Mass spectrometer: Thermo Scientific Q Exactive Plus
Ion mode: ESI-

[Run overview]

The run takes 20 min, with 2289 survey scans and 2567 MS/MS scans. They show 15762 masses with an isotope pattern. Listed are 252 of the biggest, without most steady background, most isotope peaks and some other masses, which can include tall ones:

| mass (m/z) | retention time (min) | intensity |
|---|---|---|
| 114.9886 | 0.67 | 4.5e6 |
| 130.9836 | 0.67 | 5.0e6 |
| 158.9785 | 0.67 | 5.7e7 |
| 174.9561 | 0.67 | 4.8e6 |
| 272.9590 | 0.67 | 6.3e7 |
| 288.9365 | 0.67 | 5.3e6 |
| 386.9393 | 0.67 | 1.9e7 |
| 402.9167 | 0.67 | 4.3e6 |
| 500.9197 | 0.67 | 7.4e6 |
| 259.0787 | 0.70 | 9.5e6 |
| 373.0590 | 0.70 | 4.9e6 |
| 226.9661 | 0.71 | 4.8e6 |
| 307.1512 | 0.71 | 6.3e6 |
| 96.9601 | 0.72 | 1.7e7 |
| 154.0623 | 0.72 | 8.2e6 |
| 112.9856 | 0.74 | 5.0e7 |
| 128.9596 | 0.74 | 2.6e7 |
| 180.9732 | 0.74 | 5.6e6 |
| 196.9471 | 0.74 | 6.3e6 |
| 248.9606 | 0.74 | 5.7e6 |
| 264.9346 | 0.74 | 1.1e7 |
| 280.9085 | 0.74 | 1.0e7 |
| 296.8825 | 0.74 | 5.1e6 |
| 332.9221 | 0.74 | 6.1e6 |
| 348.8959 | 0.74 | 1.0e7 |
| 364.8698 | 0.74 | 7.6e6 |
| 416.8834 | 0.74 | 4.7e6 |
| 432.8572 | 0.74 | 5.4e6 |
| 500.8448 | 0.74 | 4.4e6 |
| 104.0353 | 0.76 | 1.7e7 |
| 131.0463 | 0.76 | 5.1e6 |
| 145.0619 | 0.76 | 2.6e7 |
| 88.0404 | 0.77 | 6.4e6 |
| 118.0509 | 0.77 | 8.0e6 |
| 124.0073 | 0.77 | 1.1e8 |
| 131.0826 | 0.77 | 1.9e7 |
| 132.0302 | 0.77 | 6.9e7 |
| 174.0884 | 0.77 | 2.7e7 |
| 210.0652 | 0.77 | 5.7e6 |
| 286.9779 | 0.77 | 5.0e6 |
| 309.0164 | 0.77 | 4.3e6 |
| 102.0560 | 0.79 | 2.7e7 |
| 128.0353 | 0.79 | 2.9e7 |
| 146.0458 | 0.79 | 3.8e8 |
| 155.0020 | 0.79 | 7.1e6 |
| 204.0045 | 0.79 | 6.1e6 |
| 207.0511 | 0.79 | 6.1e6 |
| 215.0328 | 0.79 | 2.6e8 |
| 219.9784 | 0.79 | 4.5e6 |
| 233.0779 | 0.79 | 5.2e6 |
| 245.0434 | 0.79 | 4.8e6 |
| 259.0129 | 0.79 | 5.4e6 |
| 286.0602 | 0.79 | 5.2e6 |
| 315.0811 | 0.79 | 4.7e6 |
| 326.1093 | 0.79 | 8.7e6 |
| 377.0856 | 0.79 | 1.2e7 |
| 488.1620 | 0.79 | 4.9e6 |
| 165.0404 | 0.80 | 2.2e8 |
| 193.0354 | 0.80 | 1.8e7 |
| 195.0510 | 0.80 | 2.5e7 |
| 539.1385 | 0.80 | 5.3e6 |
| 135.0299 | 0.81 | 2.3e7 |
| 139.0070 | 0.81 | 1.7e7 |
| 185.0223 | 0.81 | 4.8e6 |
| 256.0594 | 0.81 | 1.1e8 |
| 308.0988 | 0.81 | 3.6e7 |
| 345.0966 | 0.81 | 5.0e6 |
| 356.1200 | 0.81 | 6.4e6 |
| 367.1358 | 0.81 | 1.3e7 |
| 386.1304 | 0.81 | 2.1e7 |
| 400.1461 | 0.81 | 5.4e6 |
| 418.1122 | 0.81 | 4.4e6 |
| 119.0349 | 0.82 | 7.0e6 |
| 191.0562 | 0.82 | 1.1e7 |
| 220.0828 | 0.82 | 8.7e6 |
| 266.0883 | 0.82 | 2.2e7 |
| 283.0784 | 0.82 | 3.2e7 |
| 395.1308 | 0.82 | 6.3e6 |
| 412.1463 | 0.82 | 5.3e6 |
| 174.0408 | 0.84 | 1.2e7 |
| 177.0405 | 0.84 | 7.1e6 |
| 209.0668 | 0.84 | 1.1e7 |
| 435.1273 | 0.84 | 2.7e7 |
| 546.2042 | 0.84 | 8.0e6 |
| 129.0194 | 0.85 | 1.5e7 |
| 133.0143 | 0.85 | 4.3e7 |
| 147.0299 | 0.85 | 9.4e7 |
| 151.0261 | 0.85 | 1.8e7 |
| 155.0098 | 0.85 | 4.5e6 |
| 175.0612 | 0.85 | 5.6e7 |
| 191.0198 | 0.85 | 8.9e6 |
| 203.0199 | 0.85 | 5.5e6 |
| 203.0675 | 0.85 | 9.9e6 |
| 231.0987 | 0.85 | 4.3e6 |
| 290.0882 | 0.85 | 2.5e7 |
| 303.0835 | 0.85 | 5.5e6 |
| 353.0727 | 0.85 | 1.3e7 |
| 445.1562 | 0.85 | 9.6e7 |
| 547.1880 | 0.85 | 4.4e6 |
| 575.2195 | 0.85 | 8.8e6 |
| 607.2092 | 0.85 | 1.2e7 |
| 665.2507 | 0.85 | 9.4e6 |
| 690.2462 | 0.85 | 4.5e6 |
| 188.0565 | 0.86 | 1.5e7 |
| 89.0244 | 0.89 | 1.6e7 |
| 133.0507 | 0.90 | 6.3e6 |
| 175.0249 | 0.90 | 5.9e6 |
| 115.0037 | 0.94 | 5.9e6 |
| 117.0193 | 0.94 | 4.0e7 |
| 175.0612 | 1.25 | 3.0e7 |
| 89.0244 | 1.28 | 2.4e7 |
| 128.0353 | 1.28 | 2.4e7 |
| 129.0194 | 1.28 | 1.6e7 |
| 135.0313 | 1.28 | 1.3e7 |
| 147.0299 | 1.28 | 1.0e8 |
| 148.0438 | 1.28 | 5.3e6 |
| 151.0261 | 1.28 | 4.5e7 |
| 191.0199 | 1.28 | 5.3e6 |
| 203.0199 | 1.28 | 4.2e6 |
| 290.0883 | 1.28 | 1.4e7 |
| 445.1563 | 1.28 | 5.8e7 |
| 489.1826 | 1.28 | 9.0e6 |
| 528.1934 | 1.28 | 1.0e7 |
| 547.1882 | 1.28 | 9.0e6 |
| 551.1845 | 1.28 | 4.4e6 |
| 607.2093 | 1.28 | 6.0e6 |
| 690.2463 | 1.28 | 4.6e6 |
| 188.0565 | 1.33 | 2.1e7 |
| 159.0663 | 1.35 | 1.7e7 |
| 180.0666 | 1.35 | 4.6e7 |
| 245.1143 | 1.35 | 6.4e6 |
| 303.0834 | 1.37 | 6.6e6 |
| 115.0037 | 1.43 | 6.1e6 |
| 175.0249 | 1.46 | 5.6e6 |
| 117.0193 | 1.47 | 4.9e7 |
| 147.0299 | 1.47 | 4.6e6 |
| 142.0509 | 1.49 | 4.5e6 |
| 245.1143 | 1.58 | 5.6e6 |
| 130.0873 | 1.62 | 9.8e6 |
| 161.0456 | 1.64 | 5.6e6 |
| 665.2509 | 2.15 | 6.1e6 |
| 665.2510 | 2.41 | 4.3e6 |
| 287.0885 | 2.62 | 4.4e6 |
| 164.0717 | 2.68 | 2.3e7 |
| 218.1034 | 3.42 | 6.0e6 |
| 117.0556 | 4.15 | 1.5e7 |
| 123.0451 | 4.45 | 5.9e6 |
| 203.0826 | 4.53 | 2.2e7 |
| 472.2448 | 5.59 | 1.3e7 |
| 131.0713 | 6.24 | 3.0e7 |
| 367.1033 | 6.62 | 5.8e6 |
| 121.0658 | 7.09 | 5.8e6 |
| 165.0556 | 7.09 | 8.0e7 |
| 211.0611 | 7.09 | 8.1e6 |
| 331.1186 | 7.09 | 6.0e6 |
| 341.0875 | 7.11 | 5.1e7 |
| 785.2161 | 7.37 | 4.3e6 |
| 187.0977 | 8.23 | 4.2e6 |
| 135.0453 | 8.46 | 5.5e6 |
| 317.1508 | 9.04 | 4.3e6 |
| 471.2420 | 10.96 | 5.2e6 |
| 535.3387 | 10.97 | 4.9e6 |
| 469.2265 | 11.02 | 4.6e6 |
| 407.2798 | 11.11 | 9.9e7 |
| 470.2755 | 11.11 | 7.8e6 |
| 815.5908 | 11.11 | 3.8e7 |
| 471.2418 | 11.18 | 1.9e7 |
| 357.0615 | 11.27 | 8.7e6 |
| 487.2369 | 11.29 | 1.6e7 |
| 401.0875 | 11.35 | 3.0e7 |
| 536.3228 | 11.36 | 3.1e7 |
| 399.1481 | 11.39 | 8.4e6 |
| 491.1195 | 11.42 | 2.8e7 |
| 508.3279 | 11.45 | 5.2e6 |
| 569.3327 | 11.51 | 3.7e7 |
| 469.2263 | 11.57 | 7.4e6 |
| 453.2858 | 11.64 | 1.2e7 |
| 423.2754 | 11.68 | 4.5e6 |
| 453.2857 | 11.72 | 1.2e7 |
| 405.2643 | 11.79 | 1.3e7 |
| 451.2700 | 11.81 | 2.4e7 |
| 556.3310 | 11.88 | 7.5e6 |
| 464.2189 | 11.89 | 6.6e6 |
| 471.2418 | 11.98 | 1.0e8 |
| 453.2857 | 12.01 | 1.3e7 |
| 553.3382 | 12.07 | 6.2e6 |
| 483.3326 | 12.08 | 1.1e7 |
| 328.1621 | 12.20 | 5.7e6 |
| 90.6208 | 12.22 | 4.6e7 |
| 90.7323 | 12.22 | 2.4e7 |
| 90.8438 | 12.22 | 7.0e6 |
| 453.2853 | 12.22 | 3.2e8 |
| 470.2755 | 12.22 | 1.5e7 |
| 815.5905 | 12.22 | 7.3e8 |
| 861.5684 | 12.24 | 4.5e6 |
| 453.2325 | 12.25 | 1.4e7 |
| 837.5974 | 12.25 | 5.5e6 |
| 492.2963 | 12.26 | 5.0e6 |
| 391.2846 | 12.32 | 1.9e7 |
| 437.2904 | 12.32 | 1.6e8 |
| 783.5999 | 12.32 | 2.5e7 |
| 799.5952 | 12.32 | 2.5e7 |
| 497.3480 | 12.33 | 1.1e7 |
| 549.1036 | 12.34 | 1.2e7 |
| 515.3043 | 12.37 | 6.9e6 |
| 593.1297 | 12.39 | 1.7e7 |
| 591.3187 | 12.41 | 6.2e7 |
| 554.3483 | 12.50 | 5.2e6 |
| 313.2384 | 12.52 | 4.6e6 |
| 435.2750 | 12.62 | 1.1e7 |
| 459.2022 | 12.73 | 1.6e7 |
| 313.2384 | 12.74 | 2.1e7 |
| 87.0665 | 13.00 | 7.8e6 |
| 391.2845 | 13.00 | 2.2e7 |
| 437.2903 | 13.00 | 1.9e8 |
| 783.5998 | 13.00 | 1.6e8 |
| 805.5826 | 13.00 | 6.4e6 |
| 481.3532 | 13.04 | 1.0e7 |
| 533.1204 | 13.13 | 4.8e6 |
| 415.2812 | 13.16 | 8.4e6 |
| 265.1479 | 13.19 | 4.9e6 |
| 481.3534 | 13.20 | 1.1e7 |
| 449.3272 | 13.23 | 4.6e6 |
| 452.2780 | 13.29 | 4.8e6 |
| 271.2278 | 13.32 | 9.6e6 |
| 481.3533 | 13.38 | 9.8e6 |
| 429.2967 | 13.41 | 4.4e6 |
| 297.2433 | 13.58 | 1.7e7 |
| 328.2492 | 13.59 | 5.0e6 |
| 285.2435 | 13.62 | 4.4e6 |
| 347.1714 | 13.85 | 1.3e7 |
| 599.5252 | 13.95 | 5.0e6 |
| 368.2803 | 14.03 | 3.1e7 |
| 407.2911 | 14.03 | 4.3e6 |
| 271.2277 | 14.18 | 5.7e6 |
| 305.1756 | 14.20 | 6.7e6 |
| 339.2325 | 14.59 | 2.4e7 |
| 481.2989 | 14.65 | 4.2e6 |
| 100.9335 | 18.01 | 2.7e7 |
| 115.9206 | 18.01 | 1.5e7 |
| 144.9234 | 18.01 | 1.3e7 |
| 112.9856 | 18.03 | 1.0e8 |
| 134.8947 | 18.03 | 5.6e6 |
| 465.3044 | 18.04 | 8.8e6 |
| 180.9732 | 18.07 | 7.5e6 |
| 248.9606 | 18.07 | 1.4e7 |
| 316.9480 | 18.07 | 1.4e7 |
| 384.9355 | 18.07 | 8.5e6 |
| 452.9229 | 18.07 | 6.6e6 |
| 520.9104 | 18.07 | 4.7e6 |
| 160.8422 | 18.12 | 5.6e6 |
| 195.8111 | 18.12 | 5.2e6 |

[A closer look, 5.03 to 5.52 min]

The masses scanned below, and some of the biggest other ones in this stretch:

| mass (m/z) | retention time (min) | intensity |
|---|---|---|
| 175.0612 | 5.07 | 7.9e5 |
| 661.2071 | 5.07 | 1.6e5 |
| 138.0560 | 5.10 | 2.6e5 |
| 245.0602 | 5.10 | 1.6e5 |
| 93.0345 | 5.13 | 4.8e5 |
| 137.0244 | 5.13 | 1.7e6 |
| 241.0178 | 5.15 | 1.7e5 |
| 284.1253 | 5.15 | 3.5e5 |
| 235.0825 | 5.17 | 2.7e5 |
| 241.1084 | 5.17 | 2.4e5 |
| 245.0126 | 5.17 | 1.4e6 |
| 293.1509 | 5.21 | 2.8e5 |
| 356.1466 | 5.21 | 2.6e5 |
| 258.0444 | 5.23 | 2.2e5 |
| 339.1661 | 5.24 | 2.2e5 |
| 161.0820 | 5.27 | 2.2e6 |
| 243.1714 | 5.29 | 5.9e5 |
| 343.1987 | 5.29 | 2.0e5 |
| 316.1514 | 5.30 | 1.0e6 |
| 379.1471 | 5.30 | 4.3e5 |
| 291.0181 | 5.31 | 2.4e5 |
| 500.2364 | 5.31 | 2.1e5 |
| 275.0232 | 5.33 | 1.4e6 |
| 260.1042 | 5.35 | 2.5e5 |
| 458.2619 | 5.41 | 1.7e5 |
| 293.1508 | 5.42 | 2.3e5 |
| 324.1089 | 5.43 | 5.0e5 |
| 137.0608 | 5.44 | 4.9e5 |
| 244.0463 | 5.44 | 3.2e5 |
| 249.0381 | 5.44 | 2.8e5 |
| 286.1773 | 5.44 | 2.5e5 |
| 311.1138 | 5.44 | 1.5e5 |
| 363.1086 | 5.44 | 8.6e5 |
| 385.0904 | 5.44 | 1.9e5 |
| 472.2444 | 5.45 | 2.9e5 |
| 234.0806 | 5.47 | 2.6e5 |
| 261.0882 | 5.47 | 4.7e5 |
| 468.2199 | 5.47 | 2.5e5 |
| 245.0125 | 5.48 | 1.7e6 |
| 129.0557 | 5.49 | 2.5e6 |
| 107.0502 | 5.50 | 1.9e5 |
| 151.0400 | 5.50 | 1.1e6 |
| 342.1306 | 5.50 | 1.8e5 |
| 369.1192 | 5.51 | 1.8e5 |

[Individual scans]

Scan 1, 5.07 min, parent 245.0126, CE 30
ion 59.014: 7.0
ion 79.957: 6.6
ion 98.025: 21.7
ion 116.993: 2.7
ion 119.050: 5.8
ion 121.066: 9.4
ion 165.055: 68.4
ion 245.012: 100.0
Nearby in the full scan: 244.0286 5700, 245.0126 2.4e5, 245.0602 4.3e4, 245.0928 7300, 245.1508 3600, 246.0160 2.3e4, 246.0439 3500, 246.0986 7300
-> Likely formula C9H10O6S ([M-H]-, ion C9H9O6S-). Estimated probability 0.96.
Candidates for C9H10O6S [M-H]-, with the chance of each: 0.13 2-[4-(sulfooxy)phenyl]propanoic acid, CC(C(=O)O)c1ccc(OS(=O)(=O)O)cc1; 0.12 3-[4-(sulfooxy)phenyl]propanoic acid, O=C(O)CCc1ccc(OS(=O)(=O)O)cc1; 0.11 3-(3-Hydroxyphenyl)propionic acid sulfate, O=C(O)CCc1cccc(OS(=O)(=O)O)c1; 0.64 not listed
Peaks: 59.014 C2H3O2-; 119.050 C8H7O-; 121.066 C8H9O-; 165.055 C9H9O3- (SO3 lost); 245.012 C9H9O6S- (precursor)

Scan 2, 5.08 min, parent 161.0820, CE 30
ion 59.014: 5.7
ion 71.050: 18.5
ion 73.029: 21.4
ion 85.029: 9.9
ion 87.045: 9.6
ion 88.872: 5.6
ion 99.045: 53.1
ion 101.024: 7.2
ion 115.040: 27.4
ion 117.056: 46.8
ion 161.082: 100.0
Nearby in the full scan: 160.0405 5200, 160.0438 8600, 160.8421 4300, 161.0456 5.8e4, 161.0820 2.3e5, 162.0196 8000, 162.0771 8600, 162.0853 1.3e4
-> Composition C7H13O4-; not identified further. Estimated probability 1.00.
Peaks: 59.014 C2H3O2-; 71.050 C4H7O- (C3H6O3 lost); 73.029 C3H5O2- (C4H8O2 lost); 85.029 C4H5O2- (C3H8O2 lost); 87.045 C4H7O2- (C3H6O2 lost); 99.045 C5H7O2- (C2H6O2 lost); 101.024 C4H5O3- (C3H8O lost); 115.040 C5H7O3- (C2H6O lost); 117.056 C5H9O3- (C2H4O lost); 161.082 C7H13O4- (precursor)

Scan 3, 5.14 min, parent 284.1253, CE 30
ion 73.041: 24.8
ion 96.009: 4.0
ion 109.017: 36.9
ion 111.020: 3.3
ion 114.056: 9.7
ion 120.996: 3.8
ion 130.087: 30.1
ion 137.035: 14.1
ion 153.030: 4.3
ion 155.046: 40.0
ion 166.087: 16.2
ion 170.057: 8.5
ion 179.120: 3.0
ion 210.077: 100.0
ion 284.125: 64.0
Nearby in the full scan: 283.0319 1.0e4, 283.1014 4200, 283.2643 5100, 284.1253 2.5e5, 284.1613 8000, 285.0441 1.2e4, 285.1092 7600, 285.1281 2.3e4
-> Tentative composition C12H18N3O5-. Estimated probability 0.51.
Peaks: 73.041 C2H5N2O-; 109.017 C5H3NO2-•; 114.056 C5H8NO2-; 130.087 C6H12NO2-; 137.035 C6H5N2O2-; 153.030 C6H5N2O3-; 155.046 C6H7N2O3-; 166.087 C9H12NO2-; 170.057 C6H8N3O3-; 210.077 C10H12NO4- (C2H6N2O lost); 284.125 C12H18N3O5- (precursor)

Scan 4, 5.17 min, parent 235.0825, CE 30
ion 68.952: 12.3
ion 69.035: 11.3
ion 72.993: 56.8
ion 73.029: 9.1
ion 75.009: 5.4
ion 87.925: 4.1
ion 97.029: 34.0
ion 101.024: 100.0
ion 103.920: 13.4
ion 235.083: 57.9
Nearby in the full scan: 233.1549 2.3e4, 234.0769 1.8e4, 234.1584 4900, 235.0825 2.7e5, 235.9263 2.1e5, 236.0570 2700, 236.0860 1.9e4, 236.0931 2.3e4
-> Likely formula C9H16O7 ([M-H]-, ion C9H15O7-). Estimated probability 0.85.
Peaks: 69.035 C4H5O-; 72.993 C2HO3-; 73.029 C3H5O2-; 75.009 C2H3O3-; 97.029 C5H5O2-; 101.024 C4H5O3-; 235.083 C9H15O7- (precursor)

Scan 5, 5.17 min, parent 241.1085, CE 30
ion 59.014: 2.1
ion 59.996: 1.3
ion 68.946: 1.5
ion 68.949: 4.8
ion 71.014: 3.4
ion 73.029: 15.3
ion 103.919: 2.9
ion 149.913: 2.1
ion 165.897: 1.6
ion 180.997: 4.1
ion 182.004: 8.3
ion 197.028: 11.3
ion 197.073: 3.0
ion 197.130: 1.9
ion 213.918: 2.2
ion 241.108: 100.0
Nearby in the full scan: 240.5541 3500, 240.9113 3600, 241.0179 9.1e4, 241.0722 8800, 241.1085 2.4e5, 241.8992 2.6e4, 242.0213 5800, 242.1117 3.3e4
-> Tentative composition C12H17O5-.

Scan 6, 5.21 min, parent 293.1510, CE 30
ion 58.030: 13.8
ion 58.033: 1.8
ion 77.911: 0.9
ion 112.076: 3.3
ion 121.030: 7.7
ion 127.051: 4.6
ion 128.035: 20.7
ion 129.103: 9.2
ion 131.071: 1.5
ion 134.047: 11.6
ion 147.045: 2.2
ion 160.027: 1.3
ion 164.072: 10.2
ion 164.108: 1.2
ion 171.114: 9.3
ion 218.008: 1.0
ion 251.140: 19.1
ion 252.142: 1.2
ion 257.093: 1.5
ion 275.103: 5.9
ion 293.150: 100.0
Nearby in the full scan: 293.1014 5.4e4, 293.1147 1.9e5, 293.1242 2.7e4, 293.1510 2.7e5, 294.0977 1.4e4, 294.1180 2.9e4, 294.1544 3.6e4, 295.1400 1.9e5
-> Likely formula C15H22N2O4 ([M-H]-, ion C15H21N2O4-). Estimated probability 0.94.
Candidates for C15H22N2O4 [M-H]-, with the chance of each: 0.15 CC(=O)NCCCCNC(=O)CCc1ccc(O)c(O)c1 (in silico); 0.85 not listed
Peaks: 58.030 C2H4NO-; 112.076 C6H10NO-; 121.030 C7H5O2-; 127.051 C5H7N2O2-; 128.035 C5H6NO3-; 129.103 C6H13N2O-; 131.071 C6H11O3-; 147.045 C9H7O2-; 164.072 C9H10NO2-; 164.108 C10H14NO-; 171.114 C8H15N2O2-; 251.140 C13H19N2O3- (C2H2O lost); 293.150 C15H21N2O4- (precursor)

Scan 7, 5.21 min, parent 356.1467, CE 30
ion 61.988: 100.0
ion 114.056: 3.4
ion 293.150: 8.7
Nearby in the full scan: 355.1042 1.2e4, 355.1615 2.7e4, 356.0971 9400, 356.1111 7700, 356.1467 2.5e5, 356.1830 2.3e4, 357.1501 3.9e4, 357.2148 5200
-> Elutes with scan 6, and together they fit one molecule, C15H22N2O4, as [M-H]- there and [M+NO3]- here. That would make the ion C15H22N3O7-.

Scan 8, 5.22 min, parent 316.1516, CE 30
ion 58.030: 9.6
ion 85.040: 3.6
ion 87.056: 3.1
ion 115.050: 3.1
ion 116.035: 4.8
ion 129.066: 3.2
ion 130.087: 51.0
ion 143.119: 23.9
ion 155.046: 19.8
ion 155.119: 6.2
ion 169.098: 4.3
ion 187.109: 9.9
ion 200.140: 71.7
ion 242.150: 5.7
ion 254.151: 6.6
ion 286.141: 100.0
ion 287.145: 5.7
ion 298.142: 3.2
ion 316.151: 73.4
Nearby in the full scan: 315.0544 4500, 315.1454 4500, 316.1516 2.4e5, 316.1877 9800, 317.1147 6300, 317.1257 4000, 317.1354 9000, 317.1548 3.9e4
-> Likely formula C13H23N3O6 ([M-H]-, ion C13H22N3O6-). Estimated probability 0.99.
Peaks: 58.030 C2H4NO-; 116.035 C4H6NO3-; 130.087 C6H12NO2-; 143.119 C7H15N2O-; 155.046 C6H7N2O3-; 155.119 C8H15N2O-; 169.098 C8H13N2O2-; 187.109 C8H15N2O3-; 200.140 C9H18N3O2-; 254.151 C12H20N3O3- (CH2O3 lost); 286.141 C12H20N3O5- (CH2O lost); 316.151 C13H22N3O6- (precursor)

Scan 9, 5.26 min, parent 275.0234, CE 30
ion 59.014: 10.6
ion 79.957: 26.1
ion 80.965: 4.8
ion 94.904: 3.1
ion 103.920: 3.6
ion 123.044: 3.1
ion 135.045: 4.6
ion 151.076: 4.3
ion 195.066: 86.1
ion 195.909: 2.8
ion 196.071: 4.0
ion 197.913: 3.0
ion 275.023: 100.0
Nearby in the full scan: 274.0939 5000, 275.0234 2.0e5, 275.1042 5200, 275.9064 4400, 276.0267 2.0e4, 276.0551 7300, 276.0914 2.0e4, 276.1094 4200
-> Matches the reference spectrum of Dihydro-ferulic acid sulfate. Formula C10H12O7S, ion [M-H]-, structure COc1cc(CCC(=O)O)ccc1OS(=O)(=O)O. Belongs to Phenylpropanoids and polyketides / Phenylpropanoic acids.
Peaks: 59.014 C2H3O2- acetate or sugar cross-ring ion; 80.965 HO3S-; 123.044 C7H7O2-; 135.045 C8H7O2-; 151.076 C9H11O2-; 195.066 C10H11O4- (piece *Oc1ccc(CCC(=O)O)cc1OC); 275.023 C10H11O7S- (precursor)

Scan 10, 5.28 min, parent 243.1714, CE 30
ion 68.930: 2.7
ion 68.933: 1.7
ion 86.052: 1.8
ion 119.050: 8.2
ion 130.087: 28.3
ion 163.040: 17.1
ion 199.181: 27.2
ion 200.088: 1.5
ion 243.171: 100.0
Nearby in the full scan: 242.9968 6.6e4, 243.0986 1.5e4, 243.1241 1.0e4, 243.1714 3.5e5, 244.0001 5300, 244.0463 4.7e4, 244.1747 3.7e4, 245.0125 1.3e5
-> Likely formula C12H24N2O3 ([M-H]-, ion C12H23N2O3-). Estimated probability 0.95. Class: Carboxylic acids and derivatives.
Candidates for C12H24N2O3 [M-H]-, with the chance of each: 0.10 H-Leu-Ile-OH, CCC(C)C(NC(=O)C(N)CC(C)C)C(=O)O; 0.06 Isoleucylisoleucine, CCC(C)C(N)C(=O)NC(C(=O)O)C(C)CC; 0.05 H-Ile-Leu-OH, CCC(C)C(N)C(=O)NC(CC(C)C)C(=O)O; 0.04 Leucylleucine, CC(C)CC(N)C(=O)NC(CC(C)C)C(=O)O; 0.75 not listed
Peaks: 119.050 C8H7O-; 130.087 C6H12NO2-; 199.181 C11H23N2O- (CO2 lost); 243.171 C12H23N2O3- (precursor)

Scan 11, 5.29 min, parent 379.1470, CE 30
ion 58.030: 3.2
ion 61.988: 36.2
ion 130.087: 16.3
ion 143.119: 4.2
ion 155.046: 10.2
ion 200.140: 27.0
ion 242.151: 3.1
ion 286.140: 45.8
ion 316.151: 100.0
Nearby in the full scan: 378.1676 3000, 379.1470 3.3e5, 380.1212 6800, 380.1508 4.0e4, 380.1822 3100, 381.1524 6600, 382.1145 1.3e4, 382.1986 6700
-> Comes out with scan 8, and the two masses fit one molecule, C13H23N3O6, as [M-H]- there and [M+NO3]- here. So this ion is probably C13H23N4O9-.
Peaks: 130.087 C6H12NO2-; 143.119 C7H15N2O-; 155.046 C6H7N2O3-; 200.140 C9H18N3O2-; 286.140 C12H20N3O5- (CH3NO4 lost)

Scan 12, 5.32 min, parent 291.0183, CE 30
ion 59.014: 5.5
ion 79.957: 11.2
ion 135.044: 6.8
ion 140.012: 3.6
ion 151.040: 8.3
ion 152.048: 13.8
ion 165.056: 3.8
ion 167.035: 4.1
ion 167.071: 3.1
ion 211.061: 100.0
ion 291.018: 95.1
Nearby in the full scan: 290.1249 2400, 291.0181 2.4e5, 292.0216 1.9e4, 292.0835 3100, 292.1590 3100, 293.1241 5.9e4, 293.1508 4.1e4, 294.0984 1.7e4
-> Composition C10H11O8S-; not identified further. Estimated probability 1.00. Class: Phenylpropanoic acids.
Peaks: 59.014 C2H3O2-; 135.044 C8H7O2-; 151.040 C8H7O3-; 152.048 C8H8O3-•; 167.035 C8H7O4-; 211.061 C10H11O5- (SO3 lost); 291.018 C10H11O8S- (precursor)

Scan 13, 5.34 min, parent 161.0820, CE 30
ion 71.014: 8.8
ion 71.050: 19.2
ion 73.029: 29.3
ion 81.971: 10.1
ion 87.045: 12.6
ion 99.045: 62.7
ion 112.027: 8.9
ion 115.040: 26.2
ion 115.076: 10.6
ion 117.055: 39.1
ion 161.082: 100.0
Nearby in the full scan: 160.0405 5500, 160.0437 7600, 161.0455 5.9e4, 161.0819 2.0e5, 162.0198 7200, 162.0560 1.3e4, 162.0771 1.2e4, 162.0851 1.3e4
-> Composition C7H13O4-; not identified further. Estimated probability 1.00.
Peaks: 71.014 C3H3O2- (C4H10O2 lost); 71.050 C4H7O- (C3H6O3 lost); 73.029 C3H5O2- (C4H8O2 lost); 87.045 C4H7O2- (C3H6O2 lost); 99.045 C5H7O2- (C2H6O2 lost); 115.040 C5H7O3- (C2H6O lost); 115.076 C6H11O2- (CH2O2 lost); 117.055 C5H9O3- (C2H4O lost); 161.082 C7H13O4- (precursor)

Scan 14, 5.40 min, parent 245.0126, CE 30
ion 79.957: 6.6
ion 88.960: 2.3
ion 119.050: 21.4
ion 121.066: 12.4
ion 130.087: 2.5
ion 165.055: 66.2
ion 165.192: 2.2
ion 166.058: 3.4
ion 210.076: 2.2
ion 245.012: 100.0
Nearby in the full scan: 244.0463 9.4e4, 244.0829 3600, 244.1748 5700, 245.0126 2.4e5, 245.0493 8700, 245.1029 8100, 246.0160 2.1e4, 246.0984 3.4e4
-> Likely formula C9H10O6S ([M-H]-, ion C9H9O6S-). Estimated probability 0.99.
Candidates for C9H10O6S [M-H]-, with the chance of each: 0.13 2-[4-(sulfooxy)phenyl]propanoic acid, CC(C(=O)O)c1ccc(OS(=O)(=O)O)cc1; 0.12 3-[4-(sulfooxy)phenyl]propanoic acid, O=C(O)CCc1ccc(OS(=O)(=O)O)cc1; 0.11 3-(3-Hydroxyphenyl)propionic acid sulfate, O=C(O)CCc1cccc(OS(=O)(=O)O)c1; 0.64 not listed
Peaks: 119.050 C8H7O-; 121.066 C8H9O-; 165.055 C9H9O3- (SO3 lost); 245.012 C9H9O6S- (precursor)

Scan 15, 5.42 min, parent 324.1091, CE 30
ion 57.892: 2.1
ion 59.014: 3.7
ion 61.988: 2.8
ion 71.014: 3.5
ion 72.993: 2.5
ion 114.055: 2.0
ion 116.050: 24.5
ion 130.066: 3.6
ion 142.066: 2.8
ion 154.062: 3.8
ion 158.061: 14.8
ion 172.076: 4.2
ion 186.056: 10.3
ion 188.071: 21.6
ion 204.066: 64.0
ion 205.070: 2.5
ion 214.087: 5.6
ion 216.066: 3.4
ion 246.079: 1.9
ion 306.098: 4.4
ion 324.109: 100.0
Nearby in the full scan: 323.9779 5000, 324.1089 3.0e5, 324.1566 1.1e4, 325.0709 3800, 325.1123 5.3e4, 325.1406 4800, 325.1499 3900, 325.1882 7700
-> Likely formula C15H19NO7 ([M-H]-, ion C15H18NO7-). Estimated probability 0.95.
Candidates for C15H19NO7 [M-H]-, with the chance of each: 0.12 O=C(O)C(O)(Cc1c[nH]c2ccccc12)C(O)C(O)C(O)CO (in silico); 0.88 not listed
Peaks: 59.014 C2H3O2-; 71.014 C3H3O2-; 116.050 C8H6N-; 130.066 C9H8N-; 142.066 C10H8N-; 158.061 C10H8NO-; 172.076 C11H10NO-; 186.056 C11H8NO2-; 188.071 C11H10NO2-; 204.066 C11H10NO3-; 214.087 C13H12NO2-; 216.066 C12H10NO3-; 306.098 C15H16NO6- (H2O lost); 324.109 C15H18NO7- (precursor)

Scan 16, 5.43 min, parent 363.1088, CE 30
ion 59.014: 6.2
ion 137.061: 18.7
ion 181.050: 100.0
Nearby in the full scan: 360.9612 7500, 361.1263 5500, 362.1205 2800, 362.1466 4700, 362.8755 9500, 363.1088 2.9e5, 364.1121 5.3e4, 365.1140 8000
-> Composition C18H19O8-; not identified further. Estimated probability 0.97. Class: Phenylpropanoic acids.
Peaks: 59.014 C2H3O2-; 137.061 C8H9O2-; 181.050 C9H9O4-

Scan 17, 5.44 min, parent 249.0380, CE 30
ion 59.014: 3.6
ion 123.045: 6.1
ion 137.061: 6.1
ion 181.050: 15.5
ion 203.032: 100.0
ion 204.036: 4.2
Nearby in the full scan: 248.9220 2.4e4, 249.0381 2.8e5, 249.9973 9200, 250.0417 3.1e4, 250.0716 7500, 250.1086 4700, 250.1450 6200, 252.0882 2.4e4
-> Tentative composition C10H8F3O4-. Estimated probability 0.65.
Peaks: 123.045 C7H7O2-; 203.032 C9H6F3O2- (CH2O2 lost)

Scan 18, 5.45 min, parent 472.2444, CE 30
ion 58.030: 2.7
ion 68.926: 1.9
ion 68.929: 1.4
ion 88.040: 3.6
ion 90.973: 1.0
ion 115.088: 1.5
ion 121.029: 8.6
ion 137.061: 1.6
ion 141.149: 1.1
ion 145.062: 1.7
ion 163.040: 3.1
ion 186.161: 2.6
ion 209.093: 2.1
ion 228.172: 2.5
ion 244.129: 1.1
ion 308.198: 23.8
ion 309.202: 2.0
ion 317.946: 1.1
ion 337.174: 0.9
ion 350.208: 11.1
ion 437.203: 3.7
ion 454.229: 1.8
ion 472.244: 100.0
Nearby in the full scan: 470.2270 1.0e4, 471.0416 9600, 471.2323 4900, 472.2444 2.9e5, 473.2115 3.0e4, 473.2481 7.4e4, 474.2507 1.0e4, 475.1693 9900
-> Composition C25H34N3O6-; not identified further. Estimated probability 1.00.
Peaks: 58.030 C2H4NO-; 88.040 C3H6NO2-; 115.088 C5H11N2O-; 121.029 C7H5O2-; 137.061 C8H9O2-; 145.062 C5H9N2O3-; 163.040 C9H7O3-; 186.161 C9H20N3O-; 209.093 C10H13N2O3-; 228.172 C11H22N3O2-; 308.198 C16H26N3O3-; 350.208 C18H28N3O4-; 472.244 C25H34N3O6- (precursor)

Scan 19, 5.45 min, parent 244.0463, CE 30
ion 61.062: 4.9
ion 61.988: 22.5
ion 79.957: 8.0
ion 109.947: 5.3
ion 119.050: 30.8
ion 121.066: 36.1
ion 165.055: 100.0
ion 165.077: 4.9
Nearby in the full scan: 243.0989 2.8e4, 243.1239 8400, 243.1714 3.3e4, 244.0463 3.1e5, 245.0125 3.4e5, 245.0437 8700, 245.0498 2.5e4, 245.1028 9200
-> Level 4: C9H10NO7-.
Peaks: 119.050 C8H7O-

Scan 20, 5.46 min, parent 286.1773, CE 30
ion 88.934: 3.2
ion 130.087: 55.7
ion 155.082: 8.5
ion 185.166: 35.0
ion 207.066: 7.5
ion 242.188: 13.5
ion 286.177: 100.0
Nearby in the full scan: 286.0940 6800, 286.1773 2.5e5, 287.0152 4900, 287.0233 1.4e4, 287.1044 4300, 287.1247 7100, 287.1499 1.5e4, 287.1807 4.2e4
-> Likely formula C13H25N3O4 ([M-H]-, ion C13H24N3O4-). Estimated probability 0.97.
Candidates for C13H25N3O4 [M-H]-, with the chance of each: 0.05 Gly-Val-Leu, CC(C)CC(NC(=O)C(NC(=O)CN)C(C)C)C(=O)O; 0.05 Gly-Val-Ile, CCC(C)C(NC(=O)C(NC(=O)CN)C(C)C)C(=O)O; 0.90 not listed
Peaks: 130.087 C6H12NO2-; 155.082 C7H11N2O2-; 185.166 C10H21N2O-; 242.188 C12H24N3O2- (CO2 lost); 286.177 C13H24N3O4- (precursor)

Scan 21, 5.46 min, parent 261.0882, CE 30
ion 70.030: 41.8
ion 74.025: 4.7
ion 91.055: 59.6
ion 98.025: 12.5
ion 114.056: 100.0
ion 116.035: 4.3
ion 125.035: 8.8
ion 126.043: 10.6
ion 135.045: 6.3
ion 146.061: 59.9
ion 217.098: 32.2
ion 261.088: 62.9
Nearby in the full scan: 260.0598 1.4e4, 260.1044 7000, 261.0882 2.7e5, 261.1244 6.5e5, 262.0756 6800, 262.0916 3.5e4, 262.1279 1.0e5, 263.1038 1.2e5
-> Composition C13H13N2O4-; not identified further. Estimated probability 1.00.
Peaks: 70.030 C3H4NO-; 74.025 C2H4NO2-; 91.055 C7H7-; 98.025 C4H4NO2-; 114.056 C5H8NO2-; 116.035 C4H6NO3-; 125.035 C5H5N2O2-; 126.043 C5H6N2O2-•; 135.045 C8H7O2-; 146.061 C9H8NO-; 217.098 C12H13N2O2- (CO2 lost); 261.088 C13H13N2O4- (precursor)

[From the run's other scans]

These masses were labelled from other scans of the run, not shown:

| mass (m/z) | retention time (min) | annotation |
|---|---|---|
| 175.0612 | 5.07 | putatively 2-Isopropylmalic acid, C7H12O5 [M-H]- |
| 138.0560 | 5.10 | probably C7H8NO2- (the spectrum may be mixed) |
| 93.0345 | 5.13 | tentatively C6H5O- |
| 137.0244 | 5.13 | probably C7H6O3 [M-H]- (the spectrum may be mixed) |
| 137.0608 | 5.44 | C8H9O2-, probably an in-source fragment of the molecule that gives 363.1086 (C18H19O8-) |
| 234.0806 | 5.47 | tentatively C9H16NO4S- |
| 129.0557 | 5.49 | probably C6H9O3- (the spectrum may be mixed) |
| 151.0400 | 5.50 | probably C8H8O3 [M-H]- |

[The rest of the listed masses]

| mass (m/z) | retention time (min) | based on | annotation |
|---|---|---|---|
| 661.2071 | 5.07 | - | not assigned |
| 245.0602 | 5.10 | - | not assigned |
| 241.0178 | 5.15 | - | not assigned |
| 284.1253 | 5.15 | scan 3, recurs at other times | tentatively C12H18N3O5- (perhaps background, or a peak's tail) |
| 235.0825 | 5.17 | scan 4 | probably C9H16O7 [M-H]- |
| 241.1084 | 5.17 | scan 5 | tentatively C12H17O5- |
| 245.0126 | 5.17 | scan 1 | probably C9H10O6S [M-H]- |
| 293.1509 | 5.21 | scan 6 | probably C15H22N2O4 [M-H]- |
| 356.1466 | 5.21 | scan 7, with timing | probably [M+NO3]- of the molecule that gives 293.1509 (C15H22N2O4) |
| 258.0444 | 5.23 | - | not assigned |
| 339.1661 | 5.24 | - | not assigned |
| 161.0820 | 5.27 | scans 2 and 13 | C7H13O4- |
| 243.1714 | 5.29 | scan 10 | probably C12H24N2O3 [M-H]- |
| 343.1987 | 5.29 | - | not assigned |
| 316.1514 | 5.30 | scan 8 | probably C13H23N3O6 [M-H]- |
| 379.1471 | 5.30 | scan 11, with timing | probably [M+NO3]- of the molecule that gives 316.1514 (C13H23N3O6) |
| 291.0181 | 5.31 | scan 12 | C10H11O8S- |
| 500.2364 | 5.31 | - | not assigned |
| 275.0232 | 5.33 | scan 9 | putatively Dihydro-ferulic acid sulfate, C10H12O7S [M-H]- |
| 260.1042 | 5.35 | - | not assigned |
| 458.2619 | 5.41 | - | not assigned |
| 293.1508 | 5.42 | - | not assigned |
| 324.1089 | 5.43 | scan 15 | probably C15H19NO7 [M-H]- |
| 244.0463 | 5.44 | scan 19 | C9H10NO7- |
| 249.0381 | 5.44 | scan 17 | tentatively C10H8F3O4- |
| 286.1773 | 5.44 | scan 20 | probably C13H25N3O4 [M-H]- |
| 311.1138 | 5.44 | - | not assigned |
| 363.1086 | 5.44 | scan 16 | C18H19O8- |
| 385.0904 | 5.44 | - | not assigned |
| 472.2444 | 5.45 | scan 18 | C25H34N3O6- |
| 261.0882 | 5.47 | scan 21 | C13H13N2O4- |
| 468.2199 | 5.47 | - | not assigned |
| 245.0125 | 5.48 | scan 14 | probably C9H10O6S [M-H]- |
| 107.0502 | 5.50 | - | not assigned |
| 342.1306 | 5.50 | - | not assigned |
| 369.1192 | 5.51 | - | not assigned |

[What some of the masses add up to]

- At 5.21 min, 2 masses probably come from one molecule, C15H22N2O4: 293.1509 [M-H]- and 356.1466 [M+NO3]-.
- At 5.30 min, 2 masses probably come from one molecule, C13H23N3O6: 316.1514 [M-H]- and 379.1471 [M+NO3]-.